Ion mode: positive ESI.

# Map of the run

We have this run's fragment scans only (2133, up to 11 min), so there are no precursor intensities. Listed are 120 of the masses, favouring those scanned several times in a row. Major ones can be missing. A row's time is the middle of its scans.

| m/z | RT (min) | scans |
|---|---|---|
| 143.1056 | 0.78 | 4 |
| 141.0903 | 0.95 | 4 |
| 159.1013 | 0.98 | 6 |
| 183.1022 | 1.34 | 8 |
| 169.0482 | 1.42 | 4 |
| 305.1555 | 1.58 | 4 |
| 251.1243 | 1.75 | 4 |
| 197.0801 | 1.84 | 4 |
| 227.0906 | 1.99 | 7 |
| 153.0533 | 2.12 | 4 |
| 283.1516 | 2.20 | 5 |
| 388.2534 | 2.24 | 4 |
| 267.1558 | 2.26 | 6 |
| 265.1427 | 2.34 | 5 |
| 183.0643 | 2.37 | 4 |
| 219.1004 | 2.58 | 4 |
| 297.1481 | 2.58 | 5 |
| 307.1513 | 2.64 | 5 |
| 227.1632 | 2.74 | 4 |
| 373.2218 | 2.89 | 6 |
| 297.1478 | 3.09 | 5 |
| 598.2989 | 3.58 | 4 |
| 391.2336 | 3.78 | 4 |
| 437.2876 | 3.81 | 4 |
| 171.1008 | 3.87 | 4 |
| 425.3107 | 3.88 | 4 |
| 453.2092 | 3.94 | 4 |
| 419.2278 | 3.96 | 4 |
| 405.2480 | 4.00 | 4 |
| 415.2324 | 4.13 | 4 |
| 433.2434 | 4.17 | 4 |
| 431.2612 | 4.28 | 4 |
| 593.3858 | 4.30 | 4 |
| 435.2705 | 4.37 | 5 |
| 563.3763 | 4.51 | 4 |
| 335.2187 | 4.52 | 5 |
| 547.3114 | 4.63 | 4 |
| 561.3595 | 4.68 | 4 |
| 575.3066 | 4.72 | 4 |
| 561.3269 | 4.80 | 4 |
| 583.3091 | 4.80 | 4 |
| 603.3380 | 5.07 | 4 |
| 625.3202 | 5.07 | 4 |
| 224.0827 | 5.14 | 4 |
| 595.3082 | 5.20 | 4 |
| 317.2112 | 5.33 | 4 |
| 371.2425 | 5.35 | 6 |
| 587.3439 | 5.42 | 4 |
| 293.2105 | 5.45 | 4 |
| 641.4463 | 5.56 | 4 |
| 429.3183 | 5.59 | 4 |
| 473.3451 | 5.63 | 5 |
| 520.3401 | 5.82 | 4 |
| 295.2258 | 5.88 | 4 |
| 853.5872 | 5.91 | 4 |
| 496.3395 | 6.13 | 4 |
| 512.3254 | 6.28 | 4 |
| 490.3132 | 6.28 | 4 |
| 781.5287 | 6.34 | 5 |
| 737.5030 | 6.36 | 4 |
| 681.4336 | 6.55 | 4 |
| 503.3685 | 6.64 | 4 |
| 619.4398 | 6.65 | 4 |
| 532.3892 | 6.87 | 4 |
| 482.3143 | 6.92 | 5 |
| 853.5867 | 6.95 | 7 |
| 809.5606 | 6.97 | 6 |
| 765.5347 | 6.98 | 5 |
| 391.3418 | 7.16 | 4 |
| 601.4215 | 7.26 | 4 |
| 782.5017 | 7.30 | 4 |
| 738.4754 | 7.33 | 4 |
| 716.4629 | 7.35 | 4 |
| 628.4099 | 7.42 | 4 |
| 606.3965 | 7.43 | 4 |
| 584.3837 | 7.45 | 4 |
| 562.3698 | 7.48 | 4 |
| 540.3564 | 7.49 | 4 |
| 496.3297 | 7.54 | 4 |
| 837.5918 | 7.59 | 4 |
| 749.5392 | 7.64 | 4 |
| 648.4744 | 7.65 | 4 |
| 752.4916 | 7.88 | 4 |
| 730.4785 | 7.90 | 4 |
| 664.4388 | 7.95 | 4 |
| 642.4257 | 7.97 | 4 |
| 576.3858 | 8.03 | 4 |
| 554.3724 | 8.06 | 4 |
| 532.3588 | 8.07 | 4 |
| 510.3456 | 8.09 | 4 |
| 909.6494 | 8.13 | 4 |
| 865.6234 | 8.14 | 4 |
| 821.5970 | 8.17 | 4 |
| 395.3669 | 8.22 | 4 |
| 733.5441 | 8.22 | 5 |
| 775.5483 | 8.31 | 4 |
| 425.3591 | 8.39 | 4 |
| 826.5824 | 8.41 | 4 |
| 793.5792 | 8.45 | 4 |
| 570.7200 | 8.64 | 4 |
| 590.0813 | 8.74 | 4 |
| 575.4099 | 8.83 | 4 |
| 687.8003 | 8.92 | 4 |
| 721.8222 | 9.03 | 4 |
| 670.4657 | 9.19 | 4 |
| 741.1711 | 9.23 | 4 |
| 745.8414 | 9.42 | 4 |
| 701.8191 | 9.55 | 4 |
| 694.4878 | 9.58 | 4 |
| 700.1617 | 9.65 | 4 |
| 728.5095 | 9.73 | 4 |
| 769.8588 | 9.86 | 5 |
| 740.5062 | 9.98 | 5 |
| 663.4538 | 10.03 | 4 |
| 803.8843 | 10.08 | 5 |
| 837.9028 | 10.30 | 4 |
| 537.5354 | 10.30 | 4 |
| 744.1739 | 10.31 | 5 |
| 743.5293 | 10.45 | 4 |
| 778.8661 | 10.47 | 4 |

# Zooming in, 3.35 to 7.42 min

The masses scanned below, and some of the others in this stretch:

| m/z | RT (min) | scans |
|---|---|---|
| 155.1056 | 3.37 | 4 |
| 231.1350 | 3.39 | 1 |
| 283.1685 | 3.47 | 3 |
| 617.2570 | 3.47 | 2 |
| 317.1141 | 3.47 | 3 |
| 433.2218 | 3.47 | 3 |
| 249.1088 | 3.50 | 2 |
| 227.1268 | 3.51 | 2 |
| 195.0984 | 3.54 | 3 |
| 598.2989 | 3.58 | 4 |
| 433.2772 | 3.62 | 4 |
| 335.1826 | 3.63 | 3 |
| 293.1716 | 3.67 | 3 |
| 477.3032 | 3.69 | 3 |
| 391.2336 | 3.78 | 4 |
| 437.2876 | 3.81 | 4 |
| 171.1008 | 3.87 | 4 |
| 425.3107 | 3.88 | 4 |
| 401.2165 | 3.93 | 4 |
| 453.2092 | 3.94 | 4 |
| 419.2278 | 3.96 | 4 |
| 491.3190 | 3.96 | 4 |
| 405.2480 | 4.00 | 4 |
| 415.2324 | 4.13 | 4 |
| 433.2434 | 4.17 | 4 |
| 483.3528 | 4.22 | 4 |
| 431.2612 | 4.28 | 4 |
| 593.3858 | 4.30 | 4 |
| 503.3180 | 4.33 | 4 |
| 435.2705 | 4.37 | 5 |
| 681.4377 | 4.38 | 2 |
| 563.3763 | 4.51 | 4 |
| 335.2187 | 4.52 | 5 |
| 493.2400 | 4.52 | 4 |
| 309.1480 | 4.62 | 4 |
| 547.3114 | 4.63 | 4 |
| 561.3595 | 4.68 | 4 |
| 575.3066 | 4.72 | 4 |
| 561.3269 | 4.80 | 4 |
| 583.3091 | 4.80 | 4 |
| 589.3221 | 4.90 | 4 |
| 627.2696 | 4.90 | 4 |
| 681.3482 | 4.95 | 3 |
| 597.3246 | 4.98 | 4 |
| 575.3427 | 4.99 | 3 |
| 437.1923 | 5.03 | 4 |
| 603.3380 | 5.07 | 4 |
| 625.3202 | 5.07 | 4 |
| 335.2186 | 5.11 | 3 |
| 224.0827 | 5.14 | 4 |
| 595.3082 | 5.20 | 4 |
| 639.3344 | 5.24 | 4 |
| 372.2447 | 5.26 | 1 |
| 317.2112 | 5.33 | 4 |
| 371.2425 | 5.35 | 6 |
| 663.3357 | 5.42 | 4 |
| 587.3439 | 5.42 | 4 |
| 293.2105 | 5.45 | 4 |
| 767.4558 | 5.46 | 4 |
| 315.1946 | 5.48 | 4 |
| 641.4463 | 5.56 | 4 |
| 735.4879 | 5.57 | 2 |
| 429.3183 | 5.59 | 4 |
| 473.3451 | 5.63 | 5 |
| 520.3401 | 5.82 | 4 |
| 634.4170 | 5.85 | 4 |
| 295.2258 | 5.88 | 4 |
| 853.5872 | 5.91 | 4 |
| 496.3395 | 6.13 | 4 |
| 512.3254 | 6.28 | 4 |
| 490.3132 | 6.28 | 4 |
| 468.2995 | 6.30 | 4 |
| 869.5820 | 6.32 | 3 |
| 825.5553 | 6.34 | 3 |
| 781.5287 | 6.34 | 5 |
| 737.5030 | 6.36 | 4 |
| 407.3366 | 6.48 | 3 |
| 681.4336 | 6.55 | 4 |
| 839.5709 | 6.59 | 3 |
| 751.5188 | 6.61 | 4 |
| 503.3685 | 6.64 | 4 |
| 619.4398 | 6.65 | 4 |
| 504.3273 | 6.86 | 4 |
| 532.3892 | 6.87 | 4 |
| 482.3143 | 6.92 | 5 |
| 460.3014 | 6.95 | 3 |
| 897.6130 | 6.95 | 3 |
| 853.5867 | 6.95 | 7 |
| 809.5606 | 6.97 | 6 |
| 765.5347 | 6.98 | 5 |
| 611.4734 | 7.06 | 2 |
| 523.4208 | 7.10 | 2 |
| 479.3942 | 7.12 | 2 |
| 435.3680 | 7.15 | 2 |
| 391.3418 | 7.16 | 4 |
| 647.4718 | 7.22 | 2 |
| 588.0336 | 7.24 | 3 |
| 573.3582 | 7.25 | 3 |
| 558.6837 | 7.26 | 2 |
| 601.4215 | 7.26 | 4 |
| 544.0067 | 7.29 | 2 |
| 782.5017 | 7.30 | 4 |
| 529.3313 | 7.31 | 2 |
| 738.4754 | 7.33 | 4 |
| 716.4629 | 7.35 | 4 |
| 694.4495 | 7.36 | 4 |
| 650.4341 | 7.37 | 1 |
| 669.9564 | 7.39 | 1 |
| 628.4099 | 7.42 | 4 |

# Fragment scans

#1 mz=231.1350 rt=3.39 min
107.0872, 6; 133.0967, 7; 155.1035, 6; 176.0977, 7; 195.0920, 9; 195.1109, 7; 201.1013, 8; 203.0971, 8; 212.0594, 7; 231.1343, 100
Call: Ion formula C13H20NaO2+; adduct and structure open. This ion alone may not settle the call.

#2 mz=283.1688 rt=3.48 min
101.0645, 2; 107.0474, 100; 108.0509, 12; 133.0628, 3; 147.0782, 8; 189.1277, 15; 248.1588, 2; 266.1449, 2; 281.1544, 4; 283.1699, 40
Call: Ion formula C19H23O2+; adduct and structure open. A better scan would help confirm this. Much of the strong signal is not assigned to this ion.

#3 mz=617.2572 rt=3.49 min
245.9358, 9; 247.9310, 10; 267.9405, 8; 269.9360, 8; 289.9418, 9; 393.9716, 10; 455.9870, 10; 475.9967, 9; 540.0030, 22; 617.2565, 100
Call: Best ion formula, uncertain: C30H42NaO12+. A better scan would help confirm this.

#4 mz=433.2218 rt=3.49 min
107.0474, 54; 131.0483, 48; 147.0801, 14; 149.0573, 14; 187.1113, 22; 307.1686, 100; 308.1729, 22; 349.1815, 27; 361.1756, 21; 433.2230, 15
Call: Ion C24H33O7+, likely [M+H]+ of C24H32O7; structure open. A better scan would help confirm this.
Peaks: 131.0483 C9H7O+; 147.0801 C10H11O+; 187.1113 C13H15O+; 307.1686 C21H23O2+; 433.2230 C24H33O7+ (precursor)

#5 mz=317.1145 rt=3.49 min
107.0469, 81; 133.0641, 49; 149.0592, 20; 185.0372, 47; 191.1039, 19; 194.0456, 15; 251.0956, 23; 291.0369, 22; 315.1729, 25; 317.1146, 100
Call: Best ion formula, uncertain: C19H18NaO3+. This ion alone may not settle the call.

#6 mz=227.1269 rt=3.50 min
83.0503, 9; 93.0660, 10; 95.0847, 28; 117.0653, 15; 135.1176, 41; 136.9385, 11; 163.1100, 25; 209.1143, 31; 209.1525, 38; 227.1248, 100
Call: Losses from the precursor: CH2O2 + H2O to 163.1100, C5H8O4 to 95.0847. Low-mass fragments fit 95.0847 C7H11+.

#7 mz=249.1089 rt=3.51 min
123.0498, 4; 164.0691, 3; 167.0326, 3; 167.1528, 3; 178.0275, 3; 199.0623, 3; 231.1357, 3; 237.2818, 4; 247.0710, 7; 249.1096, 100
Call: Best ion formula, uncertain: C12H18NaO4+. A better scan would help confirm this.

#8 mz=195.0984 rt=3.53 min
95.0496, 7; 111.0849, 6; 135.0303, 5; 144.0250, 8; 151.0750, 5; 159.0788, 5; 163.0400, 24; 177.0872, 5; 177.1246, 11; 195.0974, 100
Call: Best ion formula, uncertain: C9H16NaO3+. A better scan would help confirm this.

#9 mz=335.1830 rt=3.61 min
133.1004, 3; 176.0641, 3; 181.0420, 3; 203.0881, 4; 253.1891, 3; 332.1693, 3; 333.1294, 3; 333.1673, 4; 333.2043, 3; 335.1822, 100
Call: Best ion formula, uncertain: C17H28NaO5+.

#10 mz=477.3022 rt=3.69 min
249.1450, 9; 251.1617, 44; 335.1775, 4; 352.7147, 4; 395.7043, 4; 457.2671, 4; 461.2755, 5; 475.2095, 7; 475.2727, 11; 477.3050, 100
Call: No confident match or formula.

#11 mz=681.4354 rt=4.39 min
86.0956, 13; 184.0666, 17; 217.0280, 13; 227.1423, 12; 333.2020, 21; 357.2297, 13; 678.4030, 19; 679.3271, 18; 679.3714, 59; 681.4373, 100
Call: Low-mass fragments fit 86.0956 C5H12N+. Commonly read as 86.0956 (leucine or isoleucine immonium), though other structures fit.

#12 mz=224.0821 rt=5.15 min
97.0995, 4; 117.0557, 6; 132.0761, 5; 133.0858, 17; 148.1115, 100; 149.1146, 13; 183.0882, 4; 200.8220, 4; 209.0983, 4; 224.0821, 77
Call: Low-mass fragments fit 148.1115 C10H14N+.

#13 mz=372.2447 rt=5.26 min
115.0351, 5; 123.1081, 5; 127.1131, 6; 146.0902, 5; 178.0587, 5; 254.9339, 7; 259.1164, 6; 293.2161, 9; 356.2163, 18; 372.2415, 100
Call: Best ion formula, uncertain: C25H30N3+. A better scan would help confirm this.

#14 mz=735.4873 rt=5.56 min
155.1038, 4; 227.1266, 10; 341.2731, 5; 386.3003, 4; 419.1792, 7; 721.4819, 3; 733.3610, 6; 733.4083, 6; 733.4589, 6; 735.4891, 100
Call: Unassigned.

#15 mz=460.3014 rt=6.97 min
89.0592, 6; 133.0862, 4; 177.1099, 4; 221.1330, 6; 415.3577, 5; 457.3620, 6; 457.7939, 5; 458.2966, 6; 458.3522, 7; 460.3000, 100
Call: Low-mass fragments fit 133.0862 C6H13O3+, 89.0592 C4H9O2+. Commonly read as 133.0862 (polyethylene glycol unit), 89.0592 (polyethylene glycol unit), though other structures fit.

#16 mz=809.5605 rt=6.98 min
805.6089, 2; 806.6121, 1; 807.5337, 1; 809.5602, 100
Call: Best ion formula, uncertain: C40H82NaO14+. This ion alone may not settle the call.

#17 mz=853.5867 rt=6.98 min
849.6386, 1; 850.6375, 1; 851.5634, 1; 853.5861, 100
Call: Best ion formula, uncertain: C42H86NaO15+. This ion alone may not settle the call.

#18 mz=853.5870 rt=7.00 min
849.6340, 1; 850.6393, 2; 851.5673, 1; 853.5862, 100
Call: Best ion formula, uncertain: C42H86NaO15+. This ion alone may not settle the call.

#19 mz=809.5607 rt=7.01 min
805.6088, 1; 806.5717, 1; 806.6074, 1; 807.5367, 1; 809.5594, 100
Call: Best ion formula, uncertain: C40H82NaO14+. This ion alone may not settle the call.

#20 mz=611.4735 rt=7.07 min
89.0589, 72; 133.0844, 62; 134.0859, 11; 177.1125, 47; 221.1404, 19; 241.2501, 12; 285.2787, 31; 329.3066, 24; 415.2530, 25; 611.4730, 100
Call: [M+H]+ of C32H66O10; probably CCCCCCCCCCCCCCOCCOCCOCCOCCOCCOCCOCCOCCOCCO or a near isomer. Class: Organooxygen compounds.
Peaks: 89.0589 C4H9O2+; 177.1125 C8H17O4+; 285.2787 C18H37O2+; 415.2530 C18H39O10+; 611.4730 C32H67O10+ (precursor)

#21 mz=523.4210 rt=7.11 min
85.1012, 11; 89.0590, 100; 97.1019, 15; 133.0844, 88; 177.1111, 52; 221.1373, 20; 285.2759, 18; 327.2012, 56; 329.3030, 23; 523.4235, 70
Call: Low-mass fragments fit 89.0590 C4H9O2+, 85.1012 C6H13+. Commonly read as 89.0590 (polyethylene glycol unit), though other structures fit.

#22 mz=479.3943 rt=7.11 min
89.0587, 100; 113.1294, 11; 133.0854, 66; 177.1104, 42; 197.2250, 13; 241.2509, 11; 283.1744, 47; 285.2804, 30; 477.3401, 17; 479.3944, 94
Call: Ion C26H55O7+, likely [M+H]+ of C26H54O7; structure open. A better scan would help confirm this.
Structure candidates for C26H54O7 [M+H]+, most likely first: 3,6,9,12,15,18-Hexaoxadotriacontan-1-ol, CCCCCCCCCCCCCCOCCOCCOCCOCCOCCOCCO: 0.18; CCCCCCCCCCOCCOCCOCCOCCOCCOCCCCCCO: 0.03; none of these: 0.79
Peaks: 283.1744 C12H27O7+; 479.3944 C26H55O7+ (precursor)

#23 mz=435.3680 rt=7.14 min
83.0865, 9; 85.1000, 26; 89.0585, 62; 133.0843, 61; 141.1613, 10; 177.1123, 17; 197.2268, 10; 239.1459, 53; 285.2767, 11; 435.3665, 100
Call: Best ion formula, uncertain: C24H51O6+. A better scan would help confirm this.

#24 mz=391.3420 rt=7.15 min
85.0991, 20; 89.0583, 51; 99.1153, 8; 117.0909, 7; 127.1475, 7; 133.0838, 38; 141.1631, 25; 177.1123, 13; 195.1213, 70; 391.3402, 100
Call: Ion formula C22H47O5+; adduct and structure open. A better scan would help confirm this.

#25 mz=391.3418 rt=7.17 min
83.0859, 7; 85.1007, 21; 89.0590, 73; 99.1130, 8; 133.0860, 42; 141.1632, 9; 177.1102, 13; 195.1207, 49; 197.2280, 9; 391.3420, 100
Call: Ion C22H47O5+, likely [M+H]+ of C22H46O5; structure open. Class: Organooxygen compounds. A better scan would help confirm this.
Structure candidates for C22H46O5 [M+H]+, most likely first: 2-[2-[2-(2-tetradecoxyethoxy)ethoxy]ethoxy]ethanol, CCCCCCCCCCCCCCOCCOCCOCCOCCO: 0.17; CCCCCCCCCCOCC(C)OCC(C)OCC(C)OCC(C)O: 0.03; none of these: 0.80
Peaks: 83.0859 C6H11+; 85.1007 C6H13+; 141.1632 C10H21+; 391.3420 C22H47O5+ (precursor)

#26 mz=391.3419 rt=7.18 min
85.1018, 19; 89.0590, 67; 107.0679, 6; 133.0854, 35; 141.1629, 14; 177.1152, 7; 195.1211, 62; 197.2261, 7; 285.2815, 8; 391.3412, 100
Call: Ion C22H47O5+, likely [M+H]+ of C22H46O5; structure open. A better scan would help confirm this.
Structure candidates for C22H46O5 [M+H]+, most likely first: 2-[2-[2-(2-tetradecoxyethoxy)ethoxy]ethoxy]ethanol, CCCCCCCCCCCCCCOCCOCCOCCOCCO: 0.27; 2-[2-[2-(2-tetradecan-6-yloxyethoxy)ethoxy]ethoxy]ethanol, CCCCCCCCC(CCCCC)OCCOCCOCCOCCO: 0.05; 1-[2-[2-[2-(2-hexoxyethoxy)ethoxy]ethoxy]ethoxy]octane, CCCCCCCCOCCOCCOCCOCCOCCCCCC: 0.05; 1-[2-[2-[2-(2-heptoxyethoxy)ethoxy]ethoxy]ethoxy]heptane, CCCCCCCOCCOCCOCCOCCOCCCCCCC: 0.04; 2-[2-[2-(2-tetradecan-4-yloxyethoxy)ethoxy]ethoxy]ethanol, CCCCCCCCCCC(CCC)OCCOCCOCCOCCO: 0.03; none of these: 0.56
Peaks: 85.1018 C6H13+; 141.1629 C10H21+; 197.2261 C14H29+; 391.3412 C22H47O5+ (precursor)

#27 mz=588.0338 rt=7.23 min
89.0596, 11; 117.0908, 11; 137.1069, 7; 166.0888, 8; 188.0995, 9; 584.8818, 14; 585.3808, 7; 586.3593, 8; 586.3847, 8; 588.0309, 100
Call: Low-mass fragments fit 137.1069 C8H13N2+, 117.0908 C6H13O2+, 89.0596 C4H9O2+. Commonly read as 89.0596 (polyethylene glycol unit), though other structures fit.

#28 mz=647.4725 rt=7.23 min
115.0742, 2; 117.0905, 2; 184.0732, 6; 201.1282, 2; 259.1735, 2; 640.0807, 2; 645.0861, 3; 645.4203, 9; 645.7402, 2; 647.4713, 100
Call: Unknown.

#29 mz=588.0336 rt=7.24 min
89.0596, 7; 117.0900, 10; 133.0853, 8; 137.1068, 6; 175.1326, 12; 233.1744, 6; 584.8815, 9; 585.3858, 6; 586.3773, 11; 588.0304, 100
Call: Low-mass fragments fit 137.1068 C8H13N2+, 89.0596 C4H9O2+. Commonly read as 89.0596 (polyethylene glycol unit), though other structures fit.

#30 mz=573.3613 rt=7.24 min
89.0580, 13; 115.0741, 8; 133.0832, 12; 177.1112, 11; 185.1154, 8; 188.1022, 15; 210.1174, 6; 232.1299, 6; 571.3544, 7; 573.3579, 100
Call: Not annotated.

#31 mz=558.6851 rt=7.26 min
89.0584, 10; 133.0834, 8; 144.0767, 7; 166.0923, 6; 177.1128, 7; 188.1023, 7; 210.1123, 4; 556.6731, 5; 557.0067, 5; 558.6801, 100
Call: Unassigned.

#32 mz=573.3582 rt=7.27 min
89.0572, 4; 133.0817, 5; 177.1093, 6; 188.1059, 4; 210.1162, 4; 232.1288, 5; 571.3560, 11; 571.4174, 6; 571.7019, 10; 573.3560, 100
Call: Unknown.

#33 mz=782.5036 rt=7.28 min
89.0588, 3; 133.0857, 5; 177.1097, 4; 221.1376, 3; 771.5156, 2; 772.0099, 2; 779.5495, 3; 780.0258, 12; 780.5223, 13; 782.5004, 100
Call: Low-mass fragments fit 133.0857 C6H13O3+. Commonly read as 133.0857 (polyethylene glycol unit), though other structures fit.

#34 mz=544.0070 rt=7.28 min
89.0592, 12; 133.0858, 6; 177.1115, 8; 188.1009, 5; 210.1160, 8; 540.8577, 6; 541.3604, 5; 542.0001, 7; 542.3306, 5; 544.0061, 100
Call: Low-mass fragments fit 133.0858 C6H13O3+, 89.0592 C4H9O2+. Commonly read as 133.0858 (polyethylene glycol unit), 89.0592 (polyethylene glycol unit), though other structures fit.

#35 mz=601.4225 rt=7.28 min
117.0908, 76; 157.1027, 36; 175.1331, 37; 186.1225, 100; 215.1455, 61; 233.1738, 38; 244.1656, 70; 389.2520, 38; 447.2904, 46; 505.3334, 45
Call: Low-mass fragments fit 117.0908 C6H13O2+.

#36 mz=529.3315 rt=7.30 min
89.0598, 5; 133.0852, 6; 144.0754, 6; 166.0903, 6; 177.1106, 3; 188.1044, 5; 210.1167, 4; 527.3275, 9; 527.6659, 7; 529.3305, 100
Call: Low-mass fragments fit 89.0598 C4H9O2+. Commonly read as 89.0598 (polyethylene glycol unit), though other structures fit.

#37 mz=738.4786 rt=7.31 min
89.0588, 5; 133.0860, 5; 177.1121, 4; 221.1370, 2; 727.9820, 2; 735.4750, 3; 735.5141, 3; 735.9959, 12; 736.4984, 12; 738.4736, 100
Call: Low-mass fragments fit 133.0860 C6H13O3+. Commonly read as 133.0860 (polyethylene glycol unit), though other structures fit.

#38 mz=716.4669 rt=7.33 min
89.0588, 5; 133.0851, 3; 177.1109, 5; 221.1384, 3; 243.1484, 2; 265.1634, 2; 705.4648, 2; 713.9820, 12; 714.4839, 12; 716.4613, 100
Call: Low-mass fragments fit 89.0588 C4H9O2+. Commonly read as 89.0588 (polyethylene glycol unit), though other structures fit.

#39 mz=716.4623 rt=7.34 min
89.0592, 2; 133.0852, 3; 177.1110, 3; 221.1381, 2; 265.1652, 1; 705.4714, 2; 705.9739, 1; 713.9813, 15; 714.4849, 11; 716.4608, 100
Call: Best ion formula, uncertain: C34H70NO12S+. A better scan would help confirm this.

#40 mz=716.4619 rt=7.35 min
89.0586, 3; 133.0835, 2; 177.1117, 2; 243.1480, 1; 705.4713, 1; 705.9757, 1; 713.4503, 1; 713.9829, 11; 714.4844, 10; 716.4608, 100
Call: Best ion formula, uncertain: C34H70NO12S+. A better scan would help confirm this.

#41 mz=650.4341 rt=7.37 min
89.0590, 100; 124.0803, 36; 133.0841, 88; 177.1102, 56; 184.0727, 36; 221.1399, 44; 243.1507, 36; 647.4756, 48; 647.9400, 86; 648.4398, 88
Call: Low-mass fragments fit 89.0590 C4H9O2+. Commonly read as 89.0590 (polyethylene glycol unit), though other structures fit.

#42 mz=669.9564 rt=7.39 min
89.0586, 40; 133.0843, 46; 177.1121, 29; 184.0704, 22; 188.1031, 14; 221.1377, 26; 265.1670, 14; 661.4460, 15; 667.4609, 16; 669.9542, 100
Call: Not annotated.

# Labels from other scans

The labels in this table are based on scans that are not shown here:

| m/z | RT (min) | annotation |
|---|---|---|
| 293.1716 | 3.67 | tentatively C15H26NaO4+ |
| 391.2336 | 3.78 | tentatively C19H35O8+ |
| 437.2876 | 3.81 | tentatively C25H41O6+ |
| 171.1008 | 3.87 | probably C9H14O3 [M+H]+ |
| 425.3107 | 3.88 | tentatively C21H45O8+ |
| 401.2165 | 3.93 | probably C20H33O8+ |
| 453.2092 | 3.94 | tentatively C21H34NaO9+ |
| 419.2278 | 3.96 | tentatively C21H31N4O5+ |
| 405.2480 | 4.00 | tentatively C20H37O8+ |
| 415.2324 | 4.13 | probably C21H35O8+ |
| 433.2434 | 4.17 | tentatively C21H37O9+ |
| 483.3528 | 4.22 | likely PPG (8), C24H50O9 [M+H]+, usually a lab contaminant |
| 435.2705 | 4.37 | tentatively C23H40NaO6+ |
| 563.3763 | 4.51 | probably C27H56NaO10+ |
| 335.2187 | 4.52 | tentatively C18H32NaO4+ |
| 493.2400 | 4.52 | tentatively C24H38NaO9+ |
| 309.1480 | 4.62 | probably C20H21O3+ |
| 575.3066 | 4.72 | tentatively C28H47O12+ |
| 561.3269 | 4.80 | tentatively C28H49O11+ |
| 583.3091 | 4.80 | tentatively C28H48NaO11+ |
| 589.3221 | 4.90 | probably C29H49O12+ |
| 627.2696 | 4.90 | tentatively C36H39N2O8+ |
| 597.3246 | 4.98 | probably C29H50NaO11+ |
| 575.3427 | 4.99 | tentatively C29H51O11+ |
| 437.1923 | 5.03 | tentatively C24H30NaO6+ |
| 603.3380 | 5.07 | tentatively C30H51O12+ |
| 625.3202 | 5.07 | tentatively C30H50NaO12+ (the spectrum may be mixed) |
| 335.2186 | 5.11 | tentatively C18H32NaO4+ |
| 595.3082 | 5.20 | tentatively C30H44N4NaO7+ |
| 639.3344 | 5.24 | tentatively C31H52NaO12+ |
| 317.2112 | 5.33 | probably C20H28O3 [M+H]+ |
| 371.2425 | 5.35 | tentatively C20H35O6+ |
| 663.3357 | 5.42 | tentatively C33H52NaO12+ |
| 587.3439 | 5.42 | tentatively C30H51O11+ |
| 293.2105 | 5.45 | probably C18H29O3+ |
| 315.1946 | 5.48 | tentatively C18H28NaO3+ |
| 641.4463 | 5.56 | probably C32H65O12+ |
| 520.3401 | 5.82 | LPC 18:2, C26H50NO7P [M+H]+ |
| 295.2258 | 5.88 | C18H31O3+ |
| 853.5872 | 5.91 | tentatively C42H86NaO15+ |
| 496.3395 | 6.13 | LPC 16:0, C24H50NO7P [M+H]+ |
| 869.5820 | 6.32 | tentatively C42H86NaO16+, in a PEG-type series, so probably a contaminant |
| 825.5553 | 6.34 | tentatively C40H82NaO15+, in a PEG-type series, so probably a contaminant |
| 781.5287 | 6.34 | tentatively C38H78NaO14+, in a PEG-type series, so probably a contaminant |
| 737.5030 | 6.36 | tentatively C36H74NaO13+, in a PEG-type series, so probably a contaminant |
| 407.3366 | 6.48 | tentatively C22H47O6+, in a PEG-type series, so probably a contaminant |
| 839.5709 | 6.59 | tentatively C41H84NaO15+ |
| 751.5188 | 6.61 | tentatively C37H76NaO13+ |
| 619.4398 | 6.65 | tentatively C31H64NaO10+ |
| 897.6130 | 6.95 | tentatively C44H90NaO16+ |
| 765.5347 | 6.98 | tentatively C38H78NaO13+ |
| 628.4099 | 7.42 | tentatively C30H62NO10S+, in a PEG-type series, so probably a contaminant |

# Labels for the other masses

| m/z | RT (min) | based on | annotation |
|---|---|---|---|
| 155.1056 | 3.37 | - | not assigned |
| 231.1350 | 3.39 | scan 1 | probably C13H20NaO2+ |
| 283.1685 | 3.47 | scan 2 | probably C19H23O2+ (the spectrum may be mixed) |
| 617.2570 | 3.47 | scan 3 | tentatively C30H42NaO12+ |
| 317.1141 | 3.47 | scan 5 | tentatively C19H18NaO3+ |
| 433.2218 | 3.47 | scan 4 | probably C24H32O7 [M+H]+ |
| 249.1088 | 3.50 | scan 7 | tentatively C12H18NaO4+ |
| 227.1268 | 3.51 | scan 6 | not assigned |
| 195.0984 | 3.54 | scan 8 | tentatively C9H16NaO3+ |
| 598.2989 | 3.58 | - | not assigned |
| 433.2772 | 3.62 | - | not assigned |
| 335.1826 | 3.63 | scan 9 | tentatively C17H28NaO5+ |
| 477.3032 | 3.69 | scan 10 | not assigned |
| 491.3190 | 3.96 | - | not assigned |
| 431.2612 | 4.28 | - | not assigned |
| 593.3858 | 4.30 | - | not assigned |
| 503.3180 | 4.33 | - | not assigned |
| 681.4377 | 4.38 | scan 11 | not assigned |
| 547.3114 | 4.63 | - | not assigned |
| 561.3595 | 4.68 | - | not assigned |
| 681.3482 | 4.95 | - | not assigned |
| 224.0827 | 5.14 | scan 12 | not assigned |
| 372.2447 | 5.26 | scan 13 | tentatively C25H30N3+ |
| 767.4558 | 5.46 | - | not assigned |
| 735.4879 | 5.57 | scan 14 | not assigned |
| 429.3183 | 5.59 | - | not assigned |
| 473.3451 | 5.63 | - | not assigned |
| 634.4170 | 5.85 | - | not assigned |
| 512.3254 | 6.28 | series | likely an ethoxylated polymer, one of a series 44.026 Da apart in neutral mass |
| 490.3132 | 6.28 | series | likely an ethoxylated polymer, one of a series 44.026 Da apart in neutral mass |
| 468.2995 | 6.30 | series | likely an ethoxylated polymer, one of a series 44.026 Da apart in neutral mass |
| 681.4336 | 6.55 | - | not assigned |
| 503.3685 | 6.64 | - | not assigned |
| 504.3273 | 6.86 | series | likely an ethoxylated polymer, one of a series 44.026 Da apart in neutral mass |
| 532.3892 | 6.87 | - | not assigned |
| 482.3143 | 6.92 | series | likely an ethoxylated polymer, one of a series 44.026 Da apart in neutral mass |
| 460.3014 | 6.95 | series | likely an ethoxylated polymer, one of a series 44.026 Da apart in neutral mass |
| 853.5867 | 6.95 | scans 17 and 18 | tentatively C42H86NaO15+ |
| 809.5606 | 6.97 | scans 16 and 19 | tentatively C40H82NaO14+ |
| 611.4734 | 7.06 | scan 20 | likely CCCCCCCCCCCCCCOCCOCCOCCOCCOCCOCCOCCOCCOCCO or an isomer, C32H66O10 [M+H]+, usually a lab contaminant |
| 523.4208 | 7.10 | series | likely an ethoxylated polymer, one of a series 44.026 Da apart in neutral mass |
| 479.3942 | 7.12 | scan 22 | probably C26H54O7 [M+H]+, in a PEG-type series, so probably a contaminant |
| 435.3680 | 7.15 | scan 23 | tentatively C24H51O6+, in a PEG-type series, so probably a contaminant |
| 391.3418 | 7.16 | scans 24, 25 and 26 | probably C22H46O5 [M+H]+, in a PEG-type series, so probably a contaminant |
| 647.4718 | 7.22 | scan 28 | not assigned |
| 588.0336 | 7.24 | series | likely an ethoxylated polymer, one of a series 44.026 Da apart in neutral mass |
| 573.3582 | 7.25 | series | likely an ethoxylated polymer, one of a series 44.026 Da apart in neutral mass |
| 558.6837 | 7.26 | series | likely an ethoxylated polymer, one of a series 44.026 Da apart in neutral mass |
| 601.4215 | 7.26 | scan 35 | not assigned |
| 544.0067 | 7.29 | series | likely an ethoxylated polymer, one of a series 44.026 Da apart in neutral mass |
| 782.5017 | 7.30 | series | likely an ethoxylated polymer, one of a series 44.026 Da apart in neutral mass |
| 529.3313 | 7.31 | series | likely an ethoxylated polymer, one of a series 44.026 Da apart in neutral mass |
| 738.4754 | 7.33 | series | likely an ethoxylated polymer, one of a series 44.026 Da apart in neutral mass |
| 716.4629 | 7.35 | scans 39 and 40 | tentatively C34H70NO12S+, in a PEG-type series, so probably a contaminant |
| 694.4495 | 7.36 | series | likely an ethoxylated polymer, one of a series 44.026 Da apart in neutral mass |
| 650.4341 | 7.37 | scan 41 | not assigned |
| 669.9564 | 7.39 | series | likely an ethoxylated polymer, one of a series 44.026 Da apart in neutral mass |